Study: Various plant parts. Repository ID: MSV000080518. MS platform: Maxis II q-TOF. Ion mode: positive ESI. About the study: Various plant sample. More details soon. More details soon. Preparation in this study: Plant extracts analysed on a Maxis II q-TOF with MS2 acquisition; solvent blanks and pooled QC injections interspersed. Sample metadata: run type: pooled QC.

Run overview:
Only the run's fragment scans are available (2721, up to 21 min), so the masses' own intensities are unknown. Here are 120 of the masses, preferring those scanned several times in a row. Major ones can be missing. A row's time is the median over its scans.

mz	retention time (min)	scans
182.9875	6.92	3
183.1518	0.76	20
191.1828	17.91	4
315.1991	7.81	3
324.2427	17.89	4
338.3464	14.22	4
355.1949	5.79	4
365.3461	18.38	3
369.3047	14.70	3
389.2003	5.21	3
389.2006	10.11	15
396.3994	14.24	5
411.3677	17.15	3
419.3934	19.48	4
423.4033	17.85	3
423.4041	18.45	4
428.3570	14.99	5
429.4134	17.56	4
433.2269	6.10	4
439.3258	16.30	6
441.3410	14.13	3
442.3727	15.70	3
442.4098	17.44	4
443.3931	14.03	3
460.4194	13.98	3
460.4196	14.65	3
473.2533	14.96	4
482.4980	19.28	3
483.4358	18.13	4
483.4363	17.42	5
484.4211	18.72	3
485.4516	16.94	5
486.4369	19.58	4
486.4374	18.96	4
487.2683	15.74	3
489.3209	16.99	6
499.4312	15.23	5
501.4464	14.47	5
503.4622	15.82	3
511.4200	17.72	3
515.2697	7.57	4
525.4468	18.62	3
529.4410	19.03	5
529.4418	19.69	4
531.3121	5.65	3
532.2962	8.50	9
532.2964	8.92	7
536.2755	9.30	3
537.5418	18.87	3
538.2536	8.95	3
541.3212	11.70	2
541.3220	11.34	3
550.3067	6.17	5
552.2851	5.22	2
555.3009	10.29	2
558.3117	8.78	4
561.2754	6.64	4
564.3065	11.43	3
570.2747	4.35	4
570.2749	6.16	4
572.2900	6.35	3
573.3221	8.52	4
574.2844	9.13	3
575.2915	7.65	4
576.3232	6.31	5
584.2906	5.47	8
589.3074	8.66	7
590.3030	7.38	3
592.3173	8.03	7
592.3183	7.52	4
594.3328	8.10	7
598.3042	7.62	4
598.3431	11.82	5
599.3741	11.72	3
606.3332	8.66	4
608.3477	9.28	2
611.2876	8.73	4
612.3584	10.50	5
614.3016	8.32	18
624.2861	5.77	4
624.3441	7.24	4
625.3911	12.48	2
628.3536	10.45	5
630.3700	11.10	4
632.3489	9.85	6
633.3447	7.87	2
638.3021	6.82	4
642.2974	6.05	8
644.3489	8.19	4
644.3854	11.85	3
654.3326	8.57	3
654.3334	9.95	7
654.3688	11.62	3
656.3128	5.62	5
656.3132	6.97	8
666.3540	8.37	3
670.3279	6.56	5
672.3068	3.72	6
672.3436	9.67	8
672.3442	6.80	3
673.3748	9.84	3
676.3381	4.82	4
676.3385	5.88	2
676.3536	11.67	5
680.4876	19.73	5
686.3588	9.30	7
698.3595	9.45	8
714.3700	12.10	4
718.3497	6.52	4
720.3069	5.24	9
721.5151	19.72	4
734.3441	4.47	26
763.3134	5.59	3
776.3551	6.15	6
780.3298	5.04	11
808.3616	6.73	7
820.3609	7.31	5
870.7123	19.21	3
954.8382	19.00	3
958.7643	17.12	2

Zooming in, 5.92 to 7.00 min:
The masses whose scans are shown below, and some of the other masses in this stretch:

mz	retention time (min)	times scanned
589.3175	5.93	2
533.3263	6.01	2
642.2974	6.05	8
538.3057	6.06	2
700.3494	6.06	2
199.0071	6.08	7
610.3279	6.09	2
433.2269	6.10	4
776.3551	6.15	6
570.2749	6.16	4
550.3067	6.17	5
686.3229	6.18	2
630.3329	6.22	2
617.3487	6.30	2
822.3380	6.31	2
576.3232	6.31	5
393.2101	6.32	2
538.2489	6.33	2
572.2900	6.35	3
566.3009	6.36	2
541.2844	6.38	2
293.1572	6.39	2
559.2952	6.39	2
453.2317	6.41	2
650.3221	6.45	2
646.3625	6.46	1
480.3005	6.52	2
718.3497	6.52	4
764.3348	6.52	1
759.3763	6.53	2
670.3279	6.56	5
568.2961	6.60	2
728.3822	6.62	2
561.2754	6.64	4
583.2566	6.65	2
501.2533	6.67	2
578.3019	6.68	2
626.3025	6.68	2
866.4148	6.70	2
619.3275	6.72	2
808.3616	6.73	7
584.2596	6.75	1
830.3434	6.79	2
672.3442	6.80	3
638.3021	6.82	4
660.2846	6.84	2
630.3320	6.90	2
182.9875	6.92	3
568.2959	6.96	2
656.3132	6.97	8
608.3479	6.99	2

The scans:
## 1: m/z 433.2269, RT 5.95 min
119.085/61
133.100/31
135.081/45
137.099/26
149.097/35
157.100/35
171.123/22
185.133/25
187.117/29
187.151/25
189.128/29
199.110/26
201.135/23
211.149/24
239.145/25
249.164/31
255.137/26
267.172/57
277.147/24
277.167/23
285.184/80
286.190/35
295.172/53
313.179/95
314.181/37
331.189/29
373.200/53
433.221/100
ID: Tentative composition C24H33O7+. This scan alone may not settle the call.
Peak formulas, by exact mass: 119.085 = C9H11+; 133.100 = C10H13+; 135.081 = C9H11O+; 149.097 = C10H13O+; 157.100 = C12H13+; 185.133 = C14H17+; 189.128 = C13H17O+; 199.110 = C14H15O+; 211.149 = C16H19+; 239.145 = C17H19O+; 249.164 = C19H21+; 255.137 = C17H19O2+; 267.172 = C19H23O+; 277.167 = C13H25O6+; 285.184 = C19H25O2+; 295.172 = C13H27O7+; 313.179 = C20H25O3+; 331.189 = C20H27O4+; 373.200 = C22H29O5+ (loss of C2H4O2); 433.221 = precursor

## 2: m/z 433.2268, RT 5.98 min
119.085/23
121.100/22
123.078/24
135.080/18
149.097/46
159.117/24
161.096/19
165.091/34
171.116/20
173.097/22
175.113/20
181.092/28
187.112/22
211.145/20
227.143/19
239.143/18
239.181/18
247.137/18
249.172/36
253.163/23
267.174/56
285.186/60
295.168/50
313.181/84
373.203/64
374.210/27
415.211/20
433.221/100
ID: Tentative composition C24H33O7+. This scan alone may not settle the call.
Peak formulas, by exact mass: 119.085 = C9H11+; 121.100 = C9H13+; 123.078 = C8H11O+; 135.080 = C9H11O+; 149.097 = C10H13O+; 159.117 = C12H15+; 161.096 = C11H13O+; 165.091 = C10H13O2+; 171.116 = C13H15+; 173.097 = C12H13O+; 175.113 = C12H15O+; 187.112 = C13H15O+; 227.143 = C16H19O+; 239.143 = C17H19O+; 239.181 = C18H23+; 253.163 = C11H25O6+; 267.174 = C19H23O+; 285.186 = C19H25O2+; 295.168 = C20H23O2+; 313.181 = C20H25O3+; 373.203 = C22H29O5+ (loss of C2H4O2); 415.211 = C24H31O6+ (loss of H2O); 433.221 = precursor

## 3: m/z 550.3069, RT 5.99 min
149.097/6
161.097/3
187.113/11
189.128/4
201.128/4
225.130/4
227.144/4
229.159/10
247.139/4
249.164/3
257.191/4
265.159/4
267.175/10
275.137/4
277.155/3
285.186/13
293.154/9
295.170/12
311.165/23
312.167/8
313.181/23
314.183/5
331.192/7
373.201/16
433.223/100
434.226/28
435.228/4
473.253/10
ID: C29H44NO9+; most likely C29H40O9 as [M+NH4]+. No structure assigned. Class: Prenol lipids. This scan alone may not settle the call.
Peak formulas, by exact mass: 149.097 = C10H13O+; 187.113 = C13H15O+; 189.128 = C13H17O+; 201.128 = C14H17O+; 229.159 = C16H21O+; 265.159 = C19H21O+; 267.175 = C19H23O+; 285.186 = C19H25O2+; 293.154 = C20H21O2+; 295.170 = C20H23O2+; 311.165 = C20H23O3+; 313.181 = C20H25O3+; 331.192 = C20H27O4+; 373.201 = C22H29O5+; 433.223 = C24H33O7+; 473.253 = C27H37O7+ (loss of C2H7NO2)

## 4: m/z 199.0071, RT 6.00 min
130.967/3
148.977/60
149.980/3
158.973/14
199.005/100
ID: Reads as inorganic or metal-containing ion.

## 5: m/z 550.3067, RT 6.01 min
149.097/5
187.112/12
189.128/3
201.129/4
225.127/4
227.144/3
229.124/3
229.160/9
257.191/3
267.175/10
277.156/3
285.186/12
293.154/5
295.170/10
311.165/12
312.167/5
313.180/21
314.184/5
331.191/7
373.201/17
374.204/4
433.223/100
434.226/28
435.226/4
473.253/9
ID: C29H44NO9+; most likely C29H40O9 as [M+NH4]+. No structure assigned. Class: Prenol lipids. This scan alone may not settle the call.
Peak formulas, by exact mass: 149.097 = C10H13O+; 187.112 = C13H15O+; 225.127 = C16H17O+; 229.160 = C16H21O+; 267.175 = C19H23O+; 285.186 = C19H25O2+; 293.154 = C20H21O2+; 295.170 = C20H23O2+; 311.165 = C20H23O3+; 313.180 = C20H25O3+; 331.191 = C20H27O4+; 373.201 = C22H29O5+; 433.223 = C24H33O7+; 473.253 = C27H37O7+ (loss of C2H7NO2)

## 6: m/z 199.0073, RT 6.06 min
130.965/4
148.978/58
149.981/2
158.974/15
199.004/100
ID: Reads as inorganic or metal-containing ion.

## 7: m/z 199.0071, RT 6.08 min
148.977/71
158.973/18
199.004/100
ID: Reads as inorganic or metal-containing ion.

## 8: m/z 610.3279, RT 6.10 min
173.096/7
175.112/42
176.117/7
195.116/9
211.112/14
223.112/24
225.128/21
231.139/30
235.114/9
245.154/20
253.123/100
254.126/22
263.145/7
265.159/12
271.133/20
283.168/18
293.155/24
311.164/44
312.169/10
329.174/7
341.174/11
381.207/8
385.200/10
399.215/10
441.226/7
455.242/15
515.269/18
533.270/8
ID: C31H48NO11+; most likely C31H44O11 as [M+NH4]+. No structure assigned. This scan alone may not settle the call.
Peak formulas, by exact mass: 173.096 = C12H13O+; 175.112 = C12H15O+; 195.116 = C15H15+; 211.112 = C15H15O+; 223.112 = C16H15O+; 225.128 = C16H17O+; 231.139 = C15H19O2+; 235.114 = C10H19O6+; 245.154 = C16H21O2+; 253.123 = C17H17O2+; 263.145 = C19H19O+; 265.159 = C19H21O+; 271.133 = C17H19O3+; 283.168 = C19H23O2+; 311.164 = C20H23O3+; 329.174 = C20H25O4+; 341.174 = C21H25O4+; 385.200 = C23H29O5+; 399.215 = C24H31O5+; 533.270 = C29H41O9+ (loss of C2H7NO2)

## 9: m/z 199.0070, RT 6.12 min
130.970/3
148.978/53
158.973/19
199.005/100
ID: Reads as inorganic or metal-containing ion.

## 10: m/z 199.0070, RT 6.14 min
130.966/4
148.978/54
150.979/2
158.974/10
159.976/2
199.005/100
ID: Reads as inorganic or metal-containing ion.

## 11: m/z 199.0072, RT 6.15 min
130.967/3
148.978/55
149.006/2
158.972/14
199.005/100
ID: Reads as inorganic or metal-containing ion.

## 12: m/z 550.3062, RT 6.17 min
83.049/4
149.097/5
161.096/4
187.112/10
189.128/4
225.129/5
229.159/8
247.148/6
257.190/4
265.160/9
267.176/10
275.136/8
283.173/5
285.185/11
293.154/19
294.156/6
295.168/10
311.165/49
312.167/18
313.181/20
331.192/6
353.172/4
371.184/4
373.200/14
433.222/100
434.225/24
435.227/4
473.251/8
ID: C29H44NO9+; most likely C29H40O9 as [M+NH4]+. No structure assigned. Class: Prenol lipids.
Peak formulas, by exact mass: 149.097 = C10H13O+; 187.112 = C13H15O+; 225.129 = C16H17O+; 229.159 = C16H21O+; 247.148 = C19H19+; 265.160 = C19H21O+; 267.176 = C19H23O+; 283.173 = C12H27O7+; 285.185 = C19H25O2+; 293.154 = C20H21O2+; 295.168 = C20H23O2+; 311.165 = C20H23O3+; 313.181 = C20H25O3+; 331.192 = C20H27O4+; 371.184 = C22H27O5+; 373.200 = C22H29O5+; 433.222 = C24H33O7+; 473.251 = C27H37O7+ (loss of C2H7NO2)

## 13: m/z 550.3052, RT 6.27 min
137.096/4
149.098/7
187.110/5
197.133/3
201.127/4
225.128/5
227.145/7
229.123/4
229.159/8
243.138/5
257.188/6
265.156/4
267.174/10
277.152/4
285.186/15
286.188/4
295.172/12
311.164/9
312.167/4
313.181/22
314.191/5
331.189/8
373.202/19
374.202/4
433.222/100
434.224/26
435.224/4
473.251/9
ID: C29H44NO9+; most likely C29H40O9 as [M+NH4]+. No structure assigned. Class: Prenol lipids. This scan alone may not settle the call.
Peak formulas, by exact mass: 187.110 = C13H15O+; 225.128 = C16H17O+; 227.145 = C16H19O+; 229.159 = C16H21O+; 243.138 = C16H19O2+; 257.188 = C18H25O+; 267.174 = C19H23O+; 285.186 = C19H25O2+; 311.164 = C20H23O3+; 313.181 = C20H25O3+; 331.189 = C20H27O4+; 373.202 = C22H29O5+; 433.222 = C24H33O7+; 473.251 = C27H37O7+ (loss of C2H7NO2)

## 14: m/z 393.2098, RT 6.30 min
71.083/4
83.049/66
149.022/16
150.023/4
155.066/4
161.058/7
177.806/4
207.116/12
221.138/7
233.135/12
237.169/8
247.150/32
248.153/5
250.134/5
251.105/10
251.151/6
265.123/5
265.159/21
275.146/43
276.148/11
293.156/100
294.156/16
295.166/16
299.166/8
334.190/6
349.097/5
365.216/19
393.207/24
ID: Losses from the precursor: CO to 365.216, C6H10O4 to 247.150.

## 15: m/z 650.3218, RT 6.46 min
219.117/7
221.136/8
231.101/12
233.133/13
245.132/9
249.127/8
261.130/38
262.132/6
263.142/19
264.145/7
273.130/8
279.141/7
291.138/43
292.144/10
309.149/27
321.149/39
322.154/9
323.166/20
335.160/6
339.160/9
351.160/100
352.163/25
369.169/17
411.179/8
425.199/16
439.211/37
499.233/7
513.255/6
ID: Tentative composition C33H48NO12+. This ion alone may not settle the call.
Peak formulas, by exact mass: 219.117 = C17H15+; 221.136 = C10H21O5+; 231.101 = C14H15O3+; 233.133 = C18H17+; 245.132 = C19H17+; 249.127 = C18H17O+; 261.130 = C12H21O6+; 263.142 = C19H19O+; 279.141 = C12H23O7+; 291.138 = C20H19O2+; 309.149 = C20H21O3+; 321.149 = C21H21O3+; 335.160 = C22H23O3+; 351.160 = C22H23O4+; 369.169 = C22H25O5+; 411.179 = C24H27O6+; 439.211 = C26H31O6+; 499.233 = C28H35O8+

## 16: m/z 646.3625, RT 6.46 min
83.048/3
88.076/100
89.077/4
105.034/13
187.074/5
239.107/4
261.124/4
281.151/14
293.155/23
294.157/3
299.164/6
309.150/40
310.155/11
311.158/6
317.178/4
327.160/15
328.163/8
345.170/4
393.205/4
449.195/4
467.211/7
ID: Candidate ion formulas, none certain: C35H52NO10+, score 0.09. Fragments with one fitting formula: 88.076 C4H10NO+.

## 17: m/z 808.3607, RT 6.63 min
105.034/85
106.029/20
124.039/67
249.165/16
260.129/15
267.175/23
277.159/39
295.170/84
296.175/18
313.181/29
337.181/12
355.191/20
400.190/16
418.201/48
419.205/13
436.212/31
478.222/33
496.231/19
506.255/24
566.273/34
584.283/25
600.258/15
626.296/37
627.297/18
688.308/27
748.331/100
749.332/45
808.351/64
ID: Tentatively Jatrophane 3, C=C1C(OC(=O)C(C)C)C(O)C(OC(=O)c2cccnc2)C(C)(C)C=CC(C)C(OC(C)=O)C2(O)CC(C)(OC(C)=O)C(OC(=O)c3ccccc3)C2C1OC(C)=O or a related isomer (C43H53NO14, [M+H]+). Class: Prenol lipids.
Peak formulas, by exact mass: 105.034 = C7H5O+; 106.029 = C6H4NO+; 124.039 = C6H6NO2+; 249.165 = C19H21+; 260.129 = C15H18NO3+; 267.175 = C19H23O+; 277.159 = C20H21O+; 295.170 = C20H23O2+; 355.191 = C22H27O4+; 400.190 = C26H26NO3+; 496.231 = C28H34NO7+; 566.273 = C32H40NO8+; 584.283 = C32H42NO9+; 688.308 = C39H46NO10+; 748.331 = C41H50NO12+ (loss of C2H4O2); 808.351 = precursor
Structure candidates for C43H53NO14 [M+H]+, most likely first: Jatrophane 3, C=C1C(OC(=O)C(C)C)C(O)C(OC(=O)c2cccnc2)C(C)(C)C=CC(C)C(OC(C)=O)C2(O)CC(C)(OC(C)=O)C(OC(=O)c3ccccc3)C2C1OC(C)=O: 0.10; not listed: 0.90

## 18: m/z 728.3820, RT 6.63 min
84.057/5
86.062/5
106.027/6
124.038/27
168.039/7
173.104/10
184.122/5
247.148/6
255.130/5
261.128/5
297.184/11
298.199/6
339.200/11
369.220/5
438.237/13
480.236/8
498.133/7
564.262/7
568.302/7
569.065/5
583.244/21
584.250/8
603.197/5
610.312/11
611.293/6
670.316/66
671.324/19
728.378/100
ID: Candidate ion formulas, none certain: C36H58NO14+, score 0.08.

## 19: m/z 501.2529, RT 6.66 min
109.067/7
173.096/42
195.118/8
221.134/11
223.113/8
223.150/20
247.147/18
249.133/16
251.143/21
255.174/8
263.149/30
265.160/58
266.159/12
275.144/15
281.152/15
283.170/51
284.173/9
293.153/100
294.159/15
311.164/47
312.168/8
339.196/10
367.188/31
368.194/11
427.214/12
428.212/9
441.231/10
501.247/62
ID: Tentative composition C28H37O8+. This scan alone may not settle the call.
Peak formulas, by exact mass: 173.096 = C12H13O+; 195.118 = C15H15+; 221.134 = C17H17+; 223.113 = C16H15O+; 247.147 = C19H19+; 249.133 = C11H21O6+; 251.143 = C18H19O+; 255.174 = C18H23O+; 263.149 = C12H23O6+; 265.160 = C19H21O+; 275.144 = C20H19O+; 281.152 = C19H21O2+; 283.170 = C19H23O2+; 293.153 = C20H21O2+; 311.164 = C20H23O3+; 339.196 = C22H27O3+; 367.188 = C23H27O4+; 427.214 = C25H31O6+ (loss of C3H6O2); 441.231 = C26H33O6+ (loss of C2H4O2); 501.247 = precursor

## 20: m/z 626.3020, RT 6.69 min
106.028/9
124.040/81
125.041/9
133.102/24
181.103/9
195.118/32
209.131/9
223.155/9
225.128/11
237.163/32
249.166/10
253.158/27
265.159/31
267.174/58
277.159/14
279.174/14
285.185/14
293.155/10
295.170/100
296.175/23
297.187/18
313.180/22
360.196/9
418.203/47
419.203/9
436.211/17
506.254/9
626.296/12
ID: Tentative composition C34H44NO10+.
Peak formulas, by exact mass: 106.028 = C6H4NO+; 124.040 = C6H6NO2+; 133.102 = C10H13+; 181.103 = C14H13+; 195.118 = C15H15+; 209.131 = C16H17+; 223.155 = C10H23O5+; 225.128 = C16H17O+; 237.163 = C18H21+; 249.166 = C19H21+; 253.158 = C18H21O+; 265.159 = C19H21O+; 267.174 = C19H23O+; 277.159 = C20H21O+; 279.174 = C20H23O+; 285.185 = C19H25O2+; 293.155 = C20H21O2+; 295.170 = C20H23O2+; 313.180 = C20H25O3+; 360.196 = C24H26NO2+; 419.203 = C23H31O7+; 436.211 = C26H30NO5+; 506.254 = C30H36NO6+; 626.296 = precursor

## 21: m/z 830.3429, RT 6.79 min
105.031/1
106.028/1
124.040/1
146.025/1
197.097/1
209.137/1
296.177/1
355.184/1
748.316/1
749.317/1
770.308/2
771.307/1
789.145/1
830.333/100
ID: Appears at about the same time as scan 17, and the two masses fit one molecule, C43H53NO14, as [M+H]+ there and [M+Na]+ here. The ion is then C43H53NNaO14+.
Peak formulas, by exact mass: 106.028 = C6H4NO+; 124.040 = C6H6NO2+; 197.097 = C14H13O+; 209.137 = C9H21O5+; 355.184 = C20H28NaO4+; 770.308 = C41H49NNaO12+ (loss of C2H4O2); 771.307 = C43H47O13+; 830.333 = precursor
Structure candidates for C43H53NO14 [M+Na]+, most likely first: Jatrophane 3, C=C1C(OC(=O)C(C)C)C(O)C(OC(=O)c2cccnc2)C(C)(C)C=CC(C)C(OC(C)=O)C2(O)CC(C)(OC(C)=O)C(OC(=O)c3ccccc3)C2C1OC(C)=O: 0.27; not listed: 0.73

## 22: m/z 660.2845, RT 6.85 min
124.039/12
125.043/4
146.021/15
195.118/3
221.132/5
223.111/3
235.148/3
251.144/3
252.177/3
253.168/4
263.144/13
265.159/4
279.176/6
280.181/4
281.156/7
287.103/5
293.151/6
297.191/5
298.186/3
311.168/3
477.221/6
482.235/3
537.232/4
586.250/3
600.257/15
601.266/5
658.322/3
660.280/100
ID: C35H43NNaO10+; most likely C35H43NO10 as [M+Na]+. No structure assigned. This scan alone may not settle the call.
Peak formulas, by exact mass: 124.039 = C6H6NO2+; 146.021 = C6H5NNaO2+; 195.118 = C15H15+; 221.132 = C17H17+; 235.148 = C18H19+; 251.144 = C18H19O+; 252.177 = C18H22N+; 263.144 = C19H19O+; 279.176 = C20H23O+; 297.191 = C13H29O7+; 298.186 = C12H28NO7+; 311.168 = C13H27O8+; 660.280 = precursor
Structure candidates for C35H43NO10 [M+Na]+, most likely first: C=C(C)C1C=CC(OC(=O)c2ccccn2)C23COC(C)(C(=O)C4(OC(C)=O)CC(C)C(OC(=O)CCC)C4C2OC(=O)CC)C13: 0.08; C=C(C)C1C=CC(OC(=O)c2ccccn2)C23COC(C)(C(=O)C4(OC(C)=O)CC(C)C(OC(=O)CC)C4C2OC(=O)CCC)C13: 0.07; not listed: 0.85

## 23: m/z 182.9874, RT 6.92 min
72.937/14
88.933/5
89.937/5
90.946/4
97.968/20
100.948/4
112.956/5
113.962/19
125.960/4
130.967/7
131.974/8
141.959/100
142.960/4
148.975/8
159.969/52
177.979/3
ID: Reads as inorganic or metal-containing ion.

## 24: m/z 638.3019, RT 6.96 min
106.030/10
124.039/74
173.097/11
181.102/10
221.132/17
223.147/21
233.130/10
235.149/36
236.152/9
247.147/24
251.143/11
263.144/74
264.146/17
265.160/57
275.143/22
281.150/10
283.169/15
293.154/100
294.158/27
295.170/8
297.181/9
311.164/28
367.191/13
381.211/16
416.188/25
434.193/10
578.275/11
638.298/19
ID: Appears at about the same time as scan 22, and the two masses fit one molecule, C35H43NO10, as [M+Na]+ there and [M+H]+ here. So this ion is probably C35H44NO10+.
Peak formulas, by exact mass: 106.030 = C6H4NO+; 124.039 = C6H6NO2+; 173.097 = C12H13O+; 181.102 = C14H13+; 221.132 = C17H17+; 223.147 = C17H19+; 233.130 = C18H17+; 235.149 = C18H19+; 247.147 = C19H19+; 251.143 = C18H19O+; 263.144 = C19H19O+; 265.160 = C19H21O+; 275.143 = C20H19O+; 281.150 = C19H21O2+; 283.169 = C19H23O2+; 293.154 = C20H21O2+; 295.170 = C20H23O2+; 297.181 = C20H25O2+; 311.164 = C20H23O3+; 367.191 = C23H27O4+; 381.211 = C17H33O9+; 434.193 = C26H28NO5+; 578.275 = C33H40NO8+ (loss of C2H4O2); 638.298 = precursor
Structure candidates for C35H43NO10 [M+H]+, most likely first: C=C(C)C1C=CC(OC(=O)c2cccnc2)C23COC(C)(C(=O)C4(OC(C)=O)CC(C)C(OC(=O)CC)C4C2OC(=O)CCC)C13: 0.07; C=C(C)C1C=CC(OC(=O)c2ccccn2)C23COC(C)(C(=O)C4(OC(C)=O)CC(C)C(OC(=O)CC)C4C2OC(=O)CCC)C13: 0.03; C=C(C)C1C=CC(OC(=O)c2cccnc2)C23COC(C)(C(=O)C4(OC(C)=O)CC(C)C(OC(=O)CCC)C4C2OC(=O)CC)C13: 0.03; C=C(C)C1C=CC(OC(=O)c2ccccn2)C23COC(C)(C(=O)C4(OC(C)=O)CC(C)C(OC(=O)CCC)C4C2OC(=O)CC)C13: 0.03; not listed: 0.84

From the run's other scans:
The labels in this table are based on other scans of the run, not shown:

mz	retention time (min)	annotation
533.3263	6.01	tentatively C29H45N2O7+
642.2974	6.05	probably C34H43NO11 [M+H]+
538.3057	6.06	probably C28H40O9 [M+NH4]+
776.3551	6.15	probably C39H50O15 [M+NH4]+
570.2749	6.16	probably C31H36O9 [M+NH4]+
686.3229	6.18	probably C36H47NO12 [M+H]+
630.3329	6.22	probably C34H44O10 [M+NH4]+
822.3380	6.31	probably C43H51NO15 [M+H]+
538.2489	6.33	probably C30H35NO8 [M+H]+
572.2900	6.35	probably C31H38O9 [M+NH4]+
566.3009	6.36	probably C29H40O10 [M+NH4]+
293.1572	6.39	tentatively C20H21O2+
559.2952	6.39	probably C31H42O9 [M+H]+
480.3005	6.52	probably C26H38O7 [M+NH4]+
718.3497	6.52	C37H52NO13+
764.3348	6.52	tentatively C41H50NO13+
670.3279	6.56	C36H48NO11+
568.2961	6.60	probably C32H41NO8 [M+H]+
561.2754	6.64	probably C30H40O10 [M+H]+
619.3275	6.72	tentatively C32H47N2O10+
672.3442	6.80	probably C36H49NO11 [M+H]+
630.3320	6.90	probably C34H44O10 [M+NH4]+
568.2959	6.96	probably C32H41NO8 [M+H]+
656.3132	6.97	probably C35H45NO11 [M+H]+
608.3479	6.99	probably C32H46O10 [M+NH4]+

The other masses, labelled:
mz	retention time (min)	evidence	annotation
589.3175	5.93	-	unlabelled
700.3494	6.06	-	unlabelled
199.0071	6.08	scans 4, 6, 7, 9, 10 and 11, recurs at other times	probably an inorganic or metal-containing ion (perhaps background, or a peak's tail)
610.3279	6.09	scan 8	probably C31H44O11 [M+NH4]+
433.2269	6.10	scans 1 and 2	tentatively C24H33O7+
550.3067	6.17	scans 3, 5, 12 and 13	probably C29H40O9 [M+NH4]+
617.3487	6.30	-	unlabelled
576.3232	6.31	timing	probably [M+NH4]+ of the molecule that gives 559.2952 (C31H42O9)
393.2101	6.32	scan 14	unlabelled
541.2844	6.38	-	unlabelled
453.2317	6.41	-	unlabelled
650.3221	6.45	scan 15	tentatively C33H48NO12+
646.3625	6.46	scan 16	unlabelled
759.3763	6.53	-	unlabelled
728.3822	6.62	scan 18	unlabelled
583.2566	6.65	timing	probably [M+Na]+ of the molecule that gives 561.2754 (C30H40O10)
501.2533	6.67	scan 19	tentatively C28H37O8+
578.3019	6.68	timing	probably [M+NH4]+ of the molecule that gives 561.2754 (C30H40O10)
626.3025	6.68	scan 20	tentatively C34H44NO10+
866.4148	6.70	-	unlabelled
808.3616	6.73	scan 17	tentatively Jatrophane 3 or an isomer, C43H53NO14 [M+H]+
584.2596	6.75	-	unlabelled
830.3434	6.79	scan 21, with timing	probably [M+Na]+ of the molecule that gives 808.3616 (tentatively Jatrophane 3 or an isomer)
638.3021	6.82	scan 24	probably C35H43NO10 [M+H]+
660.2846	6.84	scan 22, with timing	probably [M+Na]+ of the molecule that gives 638.3021 (C35H43NO10)
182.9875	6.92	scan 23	probably an inorganic or metal-containing ion

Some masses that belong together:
- At 6.39 min, 2 masses probably come from one molecule, C31H42O9: 559.2952 [M+H]+ and 576.3232 [M+NH4]+.
- At 6.64 min, 3 masses probably come from one molecule, C30H40O10: 561.2754 [M+H]+, 583.2566 [M+Na]+ and 578.3019 [M+NH4]+.
- At 6.73 min, 2 masses probably come from one molecule, tentatively Jatrophane 3 or an isomer (C43H53NO14): 808.3616 [M+H]+ and 830.3434 [M+Na]+.
- At 6.82 min, 2 masses probably come from one molecule, C35H43NO10: 638.3021 [M+H]+ and 660.2846 [M+Na]+.